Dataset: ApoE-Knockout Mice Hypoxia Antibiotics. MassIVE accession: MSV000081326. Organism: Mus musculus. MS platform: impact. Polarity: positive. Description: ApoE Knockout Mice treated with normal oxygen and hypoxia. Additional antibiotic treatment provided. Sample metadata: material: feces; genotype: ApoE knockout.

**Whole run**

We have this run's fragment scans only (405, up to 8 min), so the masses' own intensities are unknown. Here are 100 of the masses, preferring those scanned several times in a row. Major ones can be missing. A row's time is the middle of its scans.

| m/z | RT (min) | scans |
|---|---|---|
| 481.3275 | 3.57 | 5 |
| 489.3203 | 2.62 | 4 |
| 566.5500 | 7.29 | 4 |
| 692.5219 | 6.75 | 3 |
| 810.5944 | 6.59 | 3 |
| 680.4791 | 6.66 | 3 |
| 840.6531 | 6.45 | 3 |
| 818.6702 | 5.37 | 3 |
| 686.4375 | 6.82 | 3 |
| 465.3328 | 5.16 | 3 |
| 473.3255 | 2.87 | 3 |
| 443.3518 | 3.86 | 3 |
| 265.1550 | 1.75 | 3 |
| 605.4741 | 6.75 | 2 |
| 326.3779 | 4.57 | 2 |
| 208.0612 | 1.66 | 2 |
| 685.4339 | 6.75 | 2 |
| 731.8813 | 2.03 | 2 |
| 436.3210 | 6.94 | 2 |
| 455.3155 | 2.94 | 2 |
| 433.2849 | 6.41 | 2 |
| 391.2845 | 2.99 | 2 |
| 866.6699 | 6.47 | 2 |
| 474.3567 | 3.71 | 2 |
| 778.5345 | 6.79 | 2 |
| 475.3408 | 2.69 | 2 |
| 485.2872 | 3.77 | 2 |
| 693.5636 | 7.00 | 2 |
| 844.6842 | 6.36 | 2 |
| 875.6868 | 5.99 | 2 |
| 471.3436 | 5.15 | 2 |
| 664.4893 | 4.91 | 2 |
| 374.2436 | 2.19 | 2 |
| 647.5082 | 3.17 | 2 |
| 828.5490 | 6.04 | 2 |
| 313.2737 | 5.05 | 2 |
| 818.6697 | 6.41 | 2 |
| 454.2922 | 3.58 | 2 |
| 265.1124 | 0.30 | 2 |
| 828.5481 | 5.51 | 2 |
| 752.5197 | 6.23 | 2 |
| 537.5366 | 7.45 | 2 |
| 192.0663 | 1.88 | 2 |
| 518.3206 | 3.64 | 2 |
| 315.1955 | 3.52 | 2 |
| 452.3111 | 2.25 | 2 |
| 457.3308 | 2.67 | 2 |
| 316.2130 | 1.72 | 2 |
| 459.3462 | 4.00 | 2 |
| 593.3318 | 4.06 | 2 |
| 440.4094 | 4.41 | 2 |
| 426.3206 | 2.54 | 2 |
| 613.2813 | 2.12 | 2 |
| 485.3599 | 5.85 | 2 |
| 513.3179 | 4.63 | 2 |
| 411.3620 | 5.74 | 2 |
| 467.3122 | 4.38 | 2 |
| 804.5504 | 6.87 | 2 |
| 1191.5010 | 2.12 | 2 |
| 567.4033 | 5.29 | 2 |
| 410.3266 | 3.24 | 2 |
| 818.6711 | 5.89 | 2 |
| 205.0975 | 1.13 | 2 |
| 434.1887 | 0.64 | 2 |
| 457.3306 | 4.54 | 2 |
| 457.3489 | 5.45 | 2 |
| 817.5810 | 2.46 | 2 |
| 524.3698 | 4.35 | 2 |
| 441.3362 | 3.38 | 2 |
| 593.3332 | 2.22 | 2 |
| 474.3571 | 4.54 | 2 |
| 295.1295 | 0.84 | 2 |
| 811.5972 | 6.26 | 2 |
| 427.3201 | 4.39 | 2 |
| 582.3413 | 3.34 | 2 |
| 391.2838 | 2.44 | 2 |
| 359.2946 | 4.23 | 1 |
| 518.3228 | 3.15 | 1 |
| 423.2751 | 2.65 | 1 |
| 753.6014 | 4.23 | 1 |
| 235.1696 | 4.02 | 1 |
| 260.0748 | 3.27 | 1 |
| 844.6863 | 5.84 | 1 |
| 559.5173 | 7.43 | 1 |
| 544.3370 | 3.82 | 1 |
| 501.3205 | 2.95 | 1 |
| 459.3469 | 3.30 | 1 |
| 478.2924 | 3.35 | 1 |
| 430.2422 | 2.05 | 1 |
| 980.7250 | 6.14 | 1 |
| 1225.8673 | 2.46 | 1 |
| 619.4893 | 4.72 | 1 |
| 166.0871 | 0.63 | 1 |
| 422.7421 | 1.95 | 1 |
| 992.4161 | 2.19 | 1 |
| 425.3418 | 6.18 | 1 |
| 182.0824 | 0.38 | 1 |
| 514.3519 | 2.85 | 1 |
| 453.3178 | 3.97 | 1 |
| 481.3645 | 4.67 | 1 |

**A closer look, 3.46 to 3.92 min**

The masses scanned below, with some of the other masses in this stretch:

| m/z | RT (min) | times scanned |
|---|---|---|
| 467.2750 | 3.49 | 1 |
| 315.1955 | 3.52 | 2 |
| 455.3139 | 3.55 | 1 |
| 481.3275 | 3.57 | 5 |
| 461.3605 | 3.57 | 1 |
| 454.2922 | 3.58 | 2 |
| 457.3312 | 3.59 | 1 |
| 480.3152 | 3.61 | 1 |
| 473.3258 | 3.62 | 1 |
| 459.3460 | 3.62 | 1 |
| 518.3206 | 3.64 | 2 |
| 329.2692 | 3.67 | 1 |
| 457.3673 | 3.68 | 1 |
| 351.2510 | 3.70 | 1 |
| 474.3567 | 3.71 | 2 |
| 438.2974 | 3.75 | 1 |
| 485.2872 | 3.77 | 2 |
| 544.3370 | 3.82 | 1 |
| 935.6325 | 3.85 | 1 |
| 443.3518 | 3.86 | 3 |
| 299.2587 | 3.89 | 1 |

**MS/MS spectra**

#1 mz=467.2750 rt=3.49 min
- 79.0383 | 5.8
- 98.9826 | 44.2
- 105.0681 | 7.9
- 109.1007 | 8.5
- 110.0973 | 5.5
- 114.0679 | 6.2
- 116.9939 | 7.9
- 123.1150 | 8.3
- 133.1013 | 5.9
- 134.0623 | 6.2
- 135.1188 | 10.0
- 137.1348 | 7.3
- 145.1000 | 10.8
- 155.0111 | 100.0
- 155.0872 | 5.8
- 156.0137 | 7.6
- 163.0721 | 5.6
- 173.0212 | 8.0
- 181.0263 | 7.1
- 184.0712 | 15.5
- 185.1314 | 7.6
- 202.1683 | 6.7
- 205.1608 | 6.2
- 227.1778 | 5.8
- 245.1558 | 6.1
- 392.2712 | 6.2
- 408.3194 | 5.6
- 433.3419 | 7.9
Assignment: By mass alone: 133.1013 C10H13+, 110.0973 C7H12N+, 79.0383 C2H7O3+. No formula scored well. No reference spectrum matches.

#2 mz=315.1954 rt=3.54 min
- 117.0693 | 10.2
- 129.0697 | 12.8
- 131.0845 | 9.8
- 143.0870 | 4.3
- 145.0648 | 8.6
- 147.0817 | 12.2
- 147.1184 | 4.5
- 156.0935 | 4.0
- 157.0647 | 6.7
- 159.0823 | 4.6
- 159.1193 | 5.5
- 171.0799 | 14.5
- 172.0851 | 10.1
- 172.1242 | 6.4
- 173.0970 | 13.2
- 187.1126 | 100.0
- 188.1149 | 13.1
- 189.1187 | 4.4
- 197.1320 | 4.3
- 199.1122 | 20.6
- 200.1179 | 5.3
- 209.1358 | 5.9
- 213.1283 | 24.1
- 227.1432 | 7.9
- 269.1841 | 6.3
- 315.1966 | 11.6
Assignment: [M+H]+ of C20H26O3. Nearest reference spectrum 1,4a-dimethyl-9-oxo-7-propan-2-yl-3,4,10,10a-tetrahydro-2H-phenanthrene-1-carboxylic acid, CC(C)c1ccc2c(c1)C(=O)CC1C(C)(C(=O)O)CCCC21C; the fit is partial, so an isomer is as likely. Compound class: Prenol lipids.
Peak assignments:
117.0693 C9H9+
129.0697 C10H9+
145.0648 C10H9O+
147.0817 C10H11O+
157.0647 C11H9O+
171.0799 C12H11O+
173.0970 C12H13O+
187.1126 C13H15O+
197.1320 C15H17+
199.1122 C14H15O+
213.1283 C15H17O+
227.1432 C16H19O+
315.1966 C20H27O3+ (precursor)

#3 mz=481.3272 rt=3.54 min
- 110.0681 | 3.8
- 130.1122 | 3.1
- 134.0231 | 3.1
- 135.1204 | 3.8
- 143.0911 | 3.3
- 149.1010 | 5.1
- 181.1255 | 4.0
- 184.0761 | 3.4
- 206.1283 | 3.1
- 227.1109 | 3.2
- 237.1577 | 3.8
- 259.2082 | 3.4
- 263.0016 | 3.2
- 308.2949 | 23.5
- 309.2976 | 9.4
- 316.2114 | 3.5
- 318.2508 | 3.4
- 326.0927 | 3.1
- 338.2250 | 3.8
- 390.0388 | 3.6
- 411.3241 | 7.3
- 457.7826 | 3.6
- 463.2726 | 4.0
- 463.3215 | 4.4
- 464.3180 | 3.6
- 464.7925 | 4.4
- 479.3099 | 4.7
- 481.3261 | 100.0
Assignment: Ion formula probably C29H46NaO4+. Another ion of the same compound would help confirm this.

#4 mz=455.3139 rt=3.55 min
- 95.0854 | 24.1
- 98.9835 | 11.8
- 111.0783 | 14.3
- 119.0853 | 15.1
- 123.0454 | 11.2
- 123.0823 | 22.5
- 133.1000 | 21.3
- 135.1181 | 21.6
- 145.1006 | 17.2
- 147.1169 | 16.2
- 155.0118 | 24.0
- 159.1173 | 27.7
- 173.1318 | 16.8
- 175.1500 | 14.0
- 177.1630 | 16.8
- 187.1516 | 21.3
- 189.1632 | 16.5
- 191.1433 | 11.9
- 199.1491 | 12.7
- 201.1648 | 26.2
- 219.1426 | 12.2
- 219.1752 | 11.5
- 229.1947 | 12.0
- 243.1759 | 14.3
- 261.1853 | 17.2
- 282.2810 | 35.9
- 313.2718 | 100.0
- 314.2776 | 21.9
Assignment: By mass alone: 159.1173 C12H15+, 147.1169 C11H15+, 135.1181 C10H15+, 123.0454 C7H7O2+, 119.0853 C9H11+, 95.0854 C7H11+. No formula scored well. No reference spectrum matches.

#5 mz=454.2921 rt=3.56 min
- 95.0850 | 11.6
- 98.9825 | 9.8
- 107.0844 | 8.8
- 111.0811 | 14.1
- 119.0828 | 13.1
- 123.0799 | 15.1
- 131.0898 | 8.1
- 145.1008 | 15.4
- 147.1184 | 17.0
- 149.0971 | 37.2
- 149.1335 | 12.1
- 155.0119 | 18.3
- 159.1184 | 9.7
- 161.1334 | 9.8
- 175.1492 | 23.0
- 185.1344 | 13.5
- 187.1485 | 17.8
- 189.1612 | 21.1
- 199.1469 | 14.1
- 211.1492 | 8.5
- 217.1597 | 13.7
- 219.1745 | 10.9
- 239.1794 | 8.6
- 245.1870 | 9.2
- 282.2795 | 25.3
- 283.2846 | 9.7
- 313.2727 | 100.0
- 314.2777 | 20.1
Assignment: LPE 16:0, C21H44NO7P, [M+H]+; lysophosphatidylethanolamine by its class-specific fragments.
Peak assignments:
95.0850 C7H11+
111.0811 C7H11O+
123.0799 C8H11O+
145.1008 C11H13+
149.0971 C10H13O+
149.1335 C11H17+
161.1334 C12H17+
175.1492 C13H19+
187.1485 C14H19+
199.1469 C15H19+
211.1492 C16H19+
217.1597 C15H21O+
219.1745 C15H23O+
239.1794 C18H23+
282.2795 C18H36NO+
313.2727 C19H37O3+

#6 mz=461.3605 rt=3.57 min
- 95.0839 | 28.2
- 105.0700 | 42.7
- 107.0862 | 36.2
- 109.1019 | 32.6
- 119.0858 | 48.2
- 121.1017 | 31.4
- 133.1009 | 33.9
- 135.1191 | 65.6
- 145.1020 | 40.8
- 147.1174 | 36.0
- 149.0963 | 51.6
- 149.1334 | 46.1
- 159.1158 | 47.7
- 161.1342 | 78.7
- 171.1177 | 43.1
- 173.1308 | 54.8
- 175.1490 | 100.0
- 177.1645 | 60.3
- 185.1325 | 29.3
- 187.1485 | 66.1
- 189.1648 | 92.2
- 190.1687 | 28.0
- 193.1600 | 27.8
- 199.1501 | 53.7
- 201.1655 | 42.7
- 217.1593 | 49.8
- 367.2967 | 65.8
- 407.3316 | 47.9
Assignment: Ion C29H49O4+, likely [M+H]+ of C29H48O4; structure open. (p = 0.75).
Peak assignments:
105.0700 C8H9+
107.0862 C8H11+
109.1019 C8H13+
119.0858 C9H11+
121.1017 C9H13+
133.1009 C10H13+
145.1020 C11H13+
147.1174 C11H15+
149.0963 C10H13O+
149.1334 C11H17+
171.1177 C13H15+
175.1490 C13H19+
177.1645 C13H21+
185.1325 C14H17+
187.1485 C14H19+
189.1648 C14H21+
193.1600 C13H21O+
201.1655 C15H21+
217.1593 C15H21O+
407.3316 C29H43O+

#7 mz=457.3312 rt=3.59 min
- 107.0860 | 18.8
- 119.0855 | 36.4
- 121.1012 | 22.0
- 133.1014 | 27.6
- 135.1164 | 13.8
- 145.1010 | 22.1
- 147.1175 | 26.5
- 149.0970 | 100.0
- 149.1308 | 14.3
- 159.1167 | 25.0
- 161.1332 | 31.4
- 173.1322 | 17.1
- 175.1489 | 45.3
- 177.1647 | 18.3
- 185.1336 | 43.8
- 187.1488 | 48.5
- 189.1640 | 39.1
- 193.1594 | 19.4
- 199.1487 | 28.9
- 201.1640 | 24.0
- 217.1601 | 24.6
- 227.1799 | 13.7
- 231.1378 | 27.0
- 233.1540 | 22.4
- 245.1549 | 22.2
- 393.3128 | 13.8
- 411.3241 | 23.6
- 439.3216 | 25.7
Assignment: Ion formula C29H45O4+; adduct and structure open. (p = 1.00).
Peak assignments:
107.0860 C8H11+
119.0855 C9H11+
121.1012 C9H13+
133.1014 C10H13+
135.1164 C10H15+
145.1010 C11H13+
147.1175 C11H15+
149.0970 C10H13O+
159.1167 C12H15+
161.1332 C12H17+
173.1322 C13H17+
175.1489 C13H19+
177.1647 C13H21+
185.1336 C14H17+
187.1488 C14H19+
189.1640 C14H21+
193.1594 C13H21O+
199.1487 C15H19+
201.1640 C15H21+
217.1601 C15H21O+
227.1799 C17H23+
231.1378 C15H19O2+
233.1540 C15H21O2+
245.1549 C16H21O2+
411.3241 C28H43O2+
439.3216 C29H43O3+

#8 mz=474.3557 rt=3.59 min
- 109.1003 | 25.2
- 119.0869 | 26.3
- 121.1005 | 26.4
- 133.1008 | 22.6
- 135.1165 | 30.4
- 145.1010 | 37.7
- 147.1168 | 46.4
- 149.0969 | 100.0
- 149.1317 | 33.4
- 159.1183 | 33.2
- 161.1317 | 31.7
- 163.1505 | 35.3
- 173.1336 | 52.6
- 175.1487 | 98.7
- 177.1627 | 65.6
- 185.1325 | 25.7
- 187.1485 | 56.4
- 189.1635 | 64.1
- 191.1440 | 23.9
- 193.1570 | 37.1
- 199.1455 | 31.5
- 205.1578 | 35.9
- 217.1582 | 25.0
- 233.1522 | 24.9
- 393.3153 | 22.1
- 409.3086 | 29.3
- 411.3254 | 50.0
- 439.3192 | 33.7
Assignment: Ion C29H48NO4+, likely [M+NH4]+ of C29H44O4; structure open. (p = 0.97).
Peak assignments:
109.1003 C8H13+
119.0869 C9H11+
121.1005 C9H13+
133.1008 C10H13+
135.1165 C10H15+
145.1010 C11H13+
147.1168 C11H15+
149.0969 C10H13O+
149.1317 C11H17+
159.1183 C12H15+
161.1317 C12H17+
173.1336 C13H17+
175.1487 C13H19+
185.1325 C14H17+
187.1485 C14H19+
189.1635 C14H21+
191.1440 C13H19O+
205.1578 C14H21O+
217.1582 C15H21O+
393.3153 C28H41O+
409.3086 C28H41O2+
411.3254 C28H43O2+
439.3192 C29H43O3+

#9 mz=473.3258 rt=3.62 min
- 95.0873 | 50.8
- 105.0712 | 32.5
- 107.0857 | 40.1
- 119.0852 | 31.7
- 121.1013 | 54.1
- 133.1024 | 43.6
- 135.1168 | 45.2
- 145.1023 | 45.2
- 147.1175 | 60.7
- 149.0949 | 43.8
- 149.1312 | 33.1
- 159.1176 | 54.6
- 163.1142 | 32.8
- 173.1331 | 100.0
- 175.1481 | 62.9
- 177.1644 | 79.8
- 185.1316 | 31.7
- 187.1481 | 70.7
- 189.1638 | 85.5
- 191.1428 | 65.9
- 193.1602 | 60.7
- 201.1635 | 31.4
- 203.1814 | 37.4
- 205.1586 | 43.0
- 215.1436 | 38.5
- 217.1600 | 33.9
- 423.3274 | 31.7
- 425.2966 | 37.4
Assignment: Ion C29H45O5+, likely [M+H]+ of C29H44O5; structure open. (p = 0.94). Class: Prenol lipids.
Peak assignments:
105.0712 C8H9+
107.0857 C8H11+
119.0852 C9H11+
121.1013 C9H13+
133.1024 C10H13+
135.1168 C10H15+
145.1023 C11H13+
147.1175 C11H15+
159.1176 C12H15+
173.1331 C13H17+
175.1481 C13H19+
177.1644 C13H21+
185.1316 C14H17+
187.1481 C14H19+
189.1638 C14H21+
191.1428 C13H19O+
193.1602 C13H21O+
201.1635 C15H21+
205.1586 C14H21O+
215.1436 C15H19O+
217.1600 C15H21O+

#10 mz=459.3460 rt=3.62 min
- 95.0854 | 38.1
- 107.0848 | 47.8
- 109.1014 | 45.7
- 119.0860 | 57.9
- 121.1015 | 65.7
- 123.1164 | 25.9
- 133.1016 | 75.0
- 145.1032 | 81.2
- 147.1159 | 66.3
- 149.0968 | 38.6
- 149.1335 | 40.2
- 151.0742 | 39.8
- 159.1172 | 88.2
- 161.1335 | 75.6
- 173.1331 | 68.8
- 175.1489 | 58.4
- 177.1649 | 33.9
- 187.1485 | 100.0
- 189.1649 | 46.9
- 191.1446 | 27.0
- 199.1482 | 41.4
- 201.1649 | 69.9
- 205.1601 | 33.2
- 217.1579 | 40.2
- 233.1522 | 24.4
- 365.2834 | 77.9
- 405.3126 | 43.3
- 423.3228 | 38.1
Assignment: Ion C29H47O4+, likely [M+H]+ of C29H46O4; structure open. (p = 0.85).
Peak assignments:
95.0854 C7H11+
107.0848 C8H11+
109.1014 C8H13+
119.0860 C9H11+
121.1015 C9H13+
123.1164 C9H15+
133.1016 C10H13+
147.1159 C11H15+
149.0968 C10H13O+
149.1335 C11H17+
159.1172 C12H15+
161.1335 C12H17+
173.1331 C13H17+
175.1489 C13H19+
177.1649 C13H21+
187.1485 C14H19+
189.1649 C14H21+
191.1446 C13H19O+
199.1482 C15H19+
201.1649 C15H21+
205.1601 C14H21O+
217.1579 C15H21O+
365.2834 C26H37O+

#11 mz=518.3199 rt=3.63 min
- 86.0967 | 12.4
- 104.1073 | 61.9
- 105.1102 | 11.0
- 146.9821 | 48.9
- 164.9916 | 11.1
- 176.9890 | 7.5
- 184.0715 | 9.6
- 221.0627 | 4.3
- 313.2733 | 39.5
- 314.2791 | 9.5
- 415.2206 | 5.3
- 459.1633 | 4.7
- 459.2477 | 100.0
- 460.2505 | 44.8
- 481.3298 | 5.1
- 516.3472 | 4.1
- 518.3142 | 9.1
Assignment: [M+Na]+ of C24H50NO7P. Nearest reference: LPC 16:0; the fit is partial. Class: lysophosphatidylcholine.
Peak assignments:
86.0967 C5H12N+
104.1073 C5H14NO+
146.9821 C2H5NaO4P+
313.2733 C19H37O3+
415.2206 C19H37NaO6P+
459.2477 C21H41NaO7P+

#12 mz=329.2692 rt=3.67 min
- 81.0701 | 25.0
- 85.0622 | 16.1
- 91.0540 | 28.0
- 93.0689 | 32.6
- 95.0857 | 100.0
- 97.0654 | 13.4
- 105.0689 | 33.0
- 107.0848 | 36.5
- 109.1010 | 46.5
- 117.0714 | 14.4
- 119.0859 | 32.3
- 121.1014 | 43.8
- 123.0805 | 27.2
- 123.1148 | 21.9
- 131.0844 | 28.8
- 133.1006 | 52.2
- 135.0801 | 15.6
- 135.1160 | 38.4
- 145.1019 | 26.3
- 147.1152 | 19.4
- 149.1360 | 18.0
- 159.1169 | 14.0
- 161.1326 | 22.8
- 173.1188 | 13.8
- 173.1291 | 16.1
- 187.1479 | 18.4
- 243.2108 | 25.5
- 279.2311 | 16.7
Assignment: Ion formula C19H37O4+; adduct and structure open. This scan alone may not settle the call. (p = 0.92).
Peak assignments:
81.0701 C6H9+
91.0540 C7H7+
93.0689 C7H9+
95.0857 C7H11+
97.0654 C6H9O+
105.0689 C8H9+
107.0848 C8H11+
109.1010 C8H13+
119.0859 C9H11+
121.1014 C9H13+
123.0805 C8H11O+
133.1006 C10H13+
135.0801 C9H11O+
135.1160 C10H15+
145.1019 C11H13+
159.1169 C12H15+
161.1326 C12H17+
173.1188 C9H17O3+
243.2108 C18H27+
279.2311 C18H31O2+

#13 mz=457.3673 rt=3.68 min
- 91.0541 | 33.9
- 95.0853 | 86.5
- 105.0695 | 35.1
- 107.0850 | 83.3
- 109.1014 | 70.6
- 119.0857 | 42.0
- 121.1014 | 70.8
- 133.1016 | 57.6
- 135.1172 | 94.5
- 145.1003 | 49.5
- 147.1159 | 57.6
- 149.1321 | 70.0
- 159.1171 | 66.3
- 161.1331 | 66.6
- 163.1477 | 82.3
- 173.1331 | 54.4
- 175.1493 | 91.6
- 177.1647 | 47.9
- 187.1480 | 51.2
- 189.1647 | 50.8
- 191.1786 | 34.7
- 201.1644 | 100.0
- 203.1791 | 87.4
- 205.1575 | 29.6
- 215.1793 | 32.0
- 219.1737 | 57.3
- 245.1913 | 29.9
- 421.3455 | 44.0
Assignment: Ion C30H49O3+, likely [M+H]+ of C30H48O3; structure open. (p = 0.73). Class: Prenol lipids.
Peak assignments:
91.0541 C7H7+
95.0853 C7H11+
105.0695 C8H9+
107.0850 C8H11+
109.1014 C8H13+
119.0857 C9H11+
121.1014 C9H13+
133.1016 C10H13+
135.1172 C10H15+
145.1003 C11H13+
147.1159 C11H15+
149.1321 C11H17+
159.1171 C12H15+
161.1331 C12H17+
163.1477 C12H19+
173.1331 C13H17+
175.1493 C13H19+
177.1647 C13H21+
187.1480 C14H19+
189.1647 C14H21+
191.1786 C14H23+
201.1644 C15H21+
203.1791 C15H23+
205.1575 C14H21O+
215.1793 C16H23+
219.1737 C15H23O+
245.1913 C17H25O+
421.3455 C30H45O+

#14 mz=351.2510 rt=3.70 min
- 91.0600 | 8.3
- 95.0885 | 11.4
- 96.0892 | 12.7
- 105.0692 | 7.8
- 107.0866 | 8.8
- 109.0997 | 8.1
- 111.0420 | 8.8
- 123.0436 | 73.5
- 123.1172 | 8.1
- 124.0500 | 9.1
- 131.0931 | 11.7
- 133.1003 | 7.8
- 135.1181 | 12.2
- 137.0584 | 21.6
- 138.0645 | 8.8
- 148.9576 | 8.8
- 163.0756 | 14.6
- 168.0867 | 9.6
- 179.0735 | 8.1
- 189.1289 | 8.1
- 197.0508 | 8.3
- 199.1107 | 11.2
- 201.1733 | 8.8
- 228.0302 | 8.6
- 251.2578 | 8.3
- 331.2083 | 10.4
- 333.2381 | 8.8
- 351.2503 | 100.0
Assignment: By mass alone: 135.1181 C10H15+, 123.1172 C9H15+, 107.0866 C8H11+. No formula scored well. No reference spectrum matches.

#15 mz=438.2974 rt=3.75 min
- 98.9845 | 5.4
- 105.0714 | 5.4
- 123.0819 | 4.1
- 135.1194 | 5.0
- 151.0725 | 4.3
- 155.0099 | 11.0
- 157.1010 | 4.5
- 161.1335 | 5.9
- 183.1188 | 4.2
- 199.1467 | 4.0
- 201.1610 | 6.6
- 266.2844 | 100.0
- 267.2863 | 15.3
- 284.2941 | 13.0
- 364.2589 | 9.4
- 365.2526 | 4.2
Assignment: Likely the lipid LPE O-16:1 (C21H44NO6P, [M+H]+). (p = 0.74).
Peak assignments:
98.9845 H4O4P+
123.0819 C8H11O+
155.0099 C3H8O5P+
157.1010 C12H13+
161.1335 C12H17+
266.2844 C18H36N+
284.2941 C18H38NO+
364.2589 C18H39NO4P+

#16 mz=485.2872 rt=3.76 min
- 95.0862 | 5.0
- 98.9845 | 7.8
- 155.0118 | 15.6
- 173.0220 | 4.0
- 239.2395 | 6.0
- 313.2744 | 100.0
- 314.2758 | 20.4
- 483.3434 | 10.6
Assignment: C22H45O9P, [M+H]+: LPG 16:0 or an isomer (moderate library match). Compound class: lysophosphatidylglycerol.
Peak assignments:
173.0220 C3H10O6P+
313.2744 C19H37O3+

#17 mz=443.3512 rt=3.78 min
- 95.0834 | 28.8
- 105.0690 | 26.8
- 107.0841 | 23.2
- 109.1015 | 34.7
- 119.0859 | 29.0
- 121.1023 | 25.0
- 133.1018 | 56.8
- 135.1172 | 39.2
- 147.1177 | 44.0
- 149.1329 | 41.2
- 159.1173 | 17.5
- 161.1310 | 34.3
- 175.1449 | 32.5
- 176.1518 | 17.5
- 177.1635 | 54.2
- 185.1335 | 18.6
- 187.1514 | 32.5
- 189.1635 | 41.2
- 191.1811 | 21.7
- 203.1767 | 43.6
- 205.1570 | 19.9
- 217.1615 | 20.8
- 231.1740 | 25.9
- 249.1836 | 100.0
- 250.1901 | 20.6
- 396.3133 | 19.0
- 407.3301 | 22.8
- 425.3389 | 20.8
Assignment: Ion C29H47O3+, likely [M+H]+ of C29H46O3; structure open. (p = 0.87).
Peak assignments:
105.0690 C8H9+
109.1015 C8H13+
119.0859 C9H11+
121.1023 C9H13+
133.1018 C10H13+
135.1172 C10H15+
147.1177 C11H15+
149.1329 C11H17+
159.1173 C12H15+
177.1635 C13H21+
185.1335 C14H17+
189.1635 C14H21+
191.1811 C14H23+
231.1740 C16H23O+
249.1836 C16H25O2+
407.3301 C29H43O+
425.3389 C29H45O2+

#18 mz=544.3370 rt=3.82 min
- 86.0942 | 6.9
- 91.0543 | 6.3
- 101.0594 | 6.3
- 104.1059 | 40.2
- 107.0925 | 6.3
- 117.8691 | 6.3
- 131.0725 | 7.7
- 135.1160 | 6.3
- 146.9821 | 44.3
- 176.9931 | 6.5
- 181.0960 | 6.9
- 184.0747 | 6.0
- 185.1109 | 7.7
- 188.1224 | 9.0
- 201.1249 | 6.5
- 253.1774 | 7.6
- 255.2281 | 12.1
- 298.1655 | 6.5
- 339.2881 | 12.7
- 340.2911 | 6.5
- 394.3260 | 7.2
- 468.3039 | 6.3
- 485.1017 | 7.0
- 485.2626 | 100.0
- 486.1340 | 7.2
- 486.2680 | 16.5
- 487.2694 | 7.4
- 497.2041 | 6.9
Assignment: Ion formula probably C26H52NNaO7P+. (p = 0.56). Class: Glycerophospholipids.
Peak assignments:
91.0543 C7H7+
101.0594 C5H9O2+
135.1160 C10H15+
146.9821 C2H5NaO4P+
176.9931 C3H7NaO5P+
253.1774 C13H26NaO3+
485.2626 C23H43NaO7P+

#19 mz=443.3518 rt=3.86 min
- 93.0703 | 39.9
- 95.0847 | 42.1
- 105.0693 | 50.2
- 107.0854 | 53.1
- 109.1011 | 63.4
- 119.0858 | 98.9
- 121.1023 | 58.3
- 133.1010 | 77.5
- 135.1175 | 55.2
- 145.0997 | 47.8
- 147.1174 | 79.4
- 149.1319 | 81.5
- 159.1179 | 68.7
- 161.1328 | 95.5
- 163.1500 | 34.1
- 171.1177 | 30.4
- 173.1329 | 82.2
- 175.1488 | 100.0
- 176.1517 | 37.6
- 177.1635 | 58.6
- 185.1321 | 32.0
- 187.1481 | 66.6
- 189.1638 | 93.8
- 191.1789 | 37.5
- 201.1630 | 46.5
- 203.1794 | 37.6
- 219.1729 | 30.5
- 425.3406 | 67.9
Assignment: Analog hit: Platanic acid | CC(=O)C1CCC2(C(=O)O)CCC3(C)C(CCC4C5(C)CCC(O)C(C)(C)C5CCC43C)C12 | [M+H]+ | delta -15.9949 | -O. That gives C29H46O3 ([M+H]+). Suggests one oxygen fewer (a deoxy form). The scaffold is a hypothesis.
Peak assignments:
93.0703 C7H9+
95.0847 C7H11+
105.0693 C8H9+
107.0854 C8H11+
109.1011 C8H13+
119.0858 C9H11+
121.1023 C9H13+
133.1010 C10H13+
135.1175 C10H15+
147.1174 C11H15+
149.1319 C11H17+
159.1179 C12H15+
161.1328 C12H17+
171.1177 C13H15+
173.1329 C13H17+
175.1488 C13H19+
177.1635 C13H21+
185.1321 C14H17+
187.1481 C14H19+
189.1638 C14H21+
191.1789 C14H23+
201.1630 C15H21+
203.1794 C15H23+
425.3406 C29H45O2+

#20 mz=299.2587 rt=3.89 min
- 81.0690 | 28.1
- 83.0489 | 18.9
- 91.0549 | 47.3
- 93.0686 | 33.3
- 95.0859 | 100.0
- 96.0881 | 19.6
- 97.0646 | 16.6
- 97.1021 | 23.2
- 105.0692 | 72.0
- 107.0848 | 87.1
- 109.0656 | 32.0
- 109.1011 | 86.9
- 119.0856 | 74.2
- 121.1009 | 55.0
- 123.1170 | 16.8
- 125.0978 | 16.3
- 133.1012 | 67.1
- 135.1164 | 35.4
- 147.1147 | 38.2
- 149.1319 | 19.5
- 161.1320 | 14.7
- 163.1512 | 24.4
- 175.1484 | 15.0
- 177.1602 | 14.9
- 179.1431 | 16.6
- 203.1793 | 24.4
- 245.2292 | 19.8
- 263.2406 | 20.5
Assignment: Ion formula C18H35O3+; adduct and structure open. This scan alone may not settle the call. (p = 0.91).
Peak assignments:
81.0690 C6H9+
83.0489 C5H7O+
91.0549 C7H7+
95.0859 C7H11+
97.0646 C6H9O+
97.1021 C7H13+
105.0692 C8H9+
107.0848 C8H11+
109.0656 C7H9O+
109.1011 C8H13+
119.0856 C9H11+
121.1009 C9H13+
123.1170 C9H15+
133.1012 C10H13+
135.1164 C10H15+
149.1319 C11H17+
161.1320 C12H17+
203.1793 C15H23+

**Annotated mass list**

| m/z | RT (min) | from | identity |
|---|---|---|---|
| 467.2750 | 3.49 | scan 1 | not assigned |
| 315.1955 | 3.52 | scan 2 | tentatively 1,4a-dimethyl-9-oxo-7-propan-2-yl-3,4,10,10a-tetrahydro-2H-phenanthrene-1-carboxylic acid or an isomer, C20H26O3 [M+H]+ |
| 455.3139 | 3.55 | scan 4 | not assigned |
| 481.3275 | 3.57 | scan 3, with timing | probably [M+Na]+ of the molecule that gives 459.3460 (C29H46O4) |
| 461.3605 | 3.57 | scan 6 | probably C29H48O4 [M+H]+ |
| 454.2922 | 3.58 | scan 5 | LPE 16:0, C21H44NO7P [M+H]+ |
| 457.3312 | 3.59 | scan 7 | C29H45O4+ |
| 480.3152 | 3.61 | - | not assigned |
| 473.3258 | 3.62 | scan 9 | probably C29H44O5 [M+H]+ |
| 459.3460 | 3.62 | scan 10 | probably C29H46O4 [M+H]+ |
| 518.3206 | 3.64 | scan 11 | tentatively LPC 16:0 or an isomer, C24H50NO7P [M+Na]+ |
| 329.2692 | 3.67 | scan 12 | probably C19H37O4+ |
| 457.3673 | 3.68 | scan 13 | probably C30H48O3 [M+H]+ |
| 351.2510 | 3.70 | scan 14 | not assigned |
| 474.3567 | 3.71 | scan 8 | probably C29H44O4 [M+NH4]+ |
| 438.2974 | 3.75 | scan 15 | likely LPE O-16:1, C21H44NO6P [M+H]+ |
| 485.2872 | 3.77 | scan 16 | tentatively LPG 16:0 or an isomer, C22H45O9P [M+H]+ |
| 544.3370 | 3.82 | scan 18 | tentatively C26H52NNaO7P+ |
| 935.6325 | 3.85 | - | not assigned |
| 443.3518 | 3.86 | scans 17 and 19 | probably C29H46O3 [M+H]+ |
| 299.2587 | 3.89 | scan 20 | probably C18H35O3+ |

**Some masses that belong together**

- At 3.62 min, 2 masses probably come from one molecule, C29H46O4: 459.3460 [M+H]+ and 481.3275 [M+Na]+.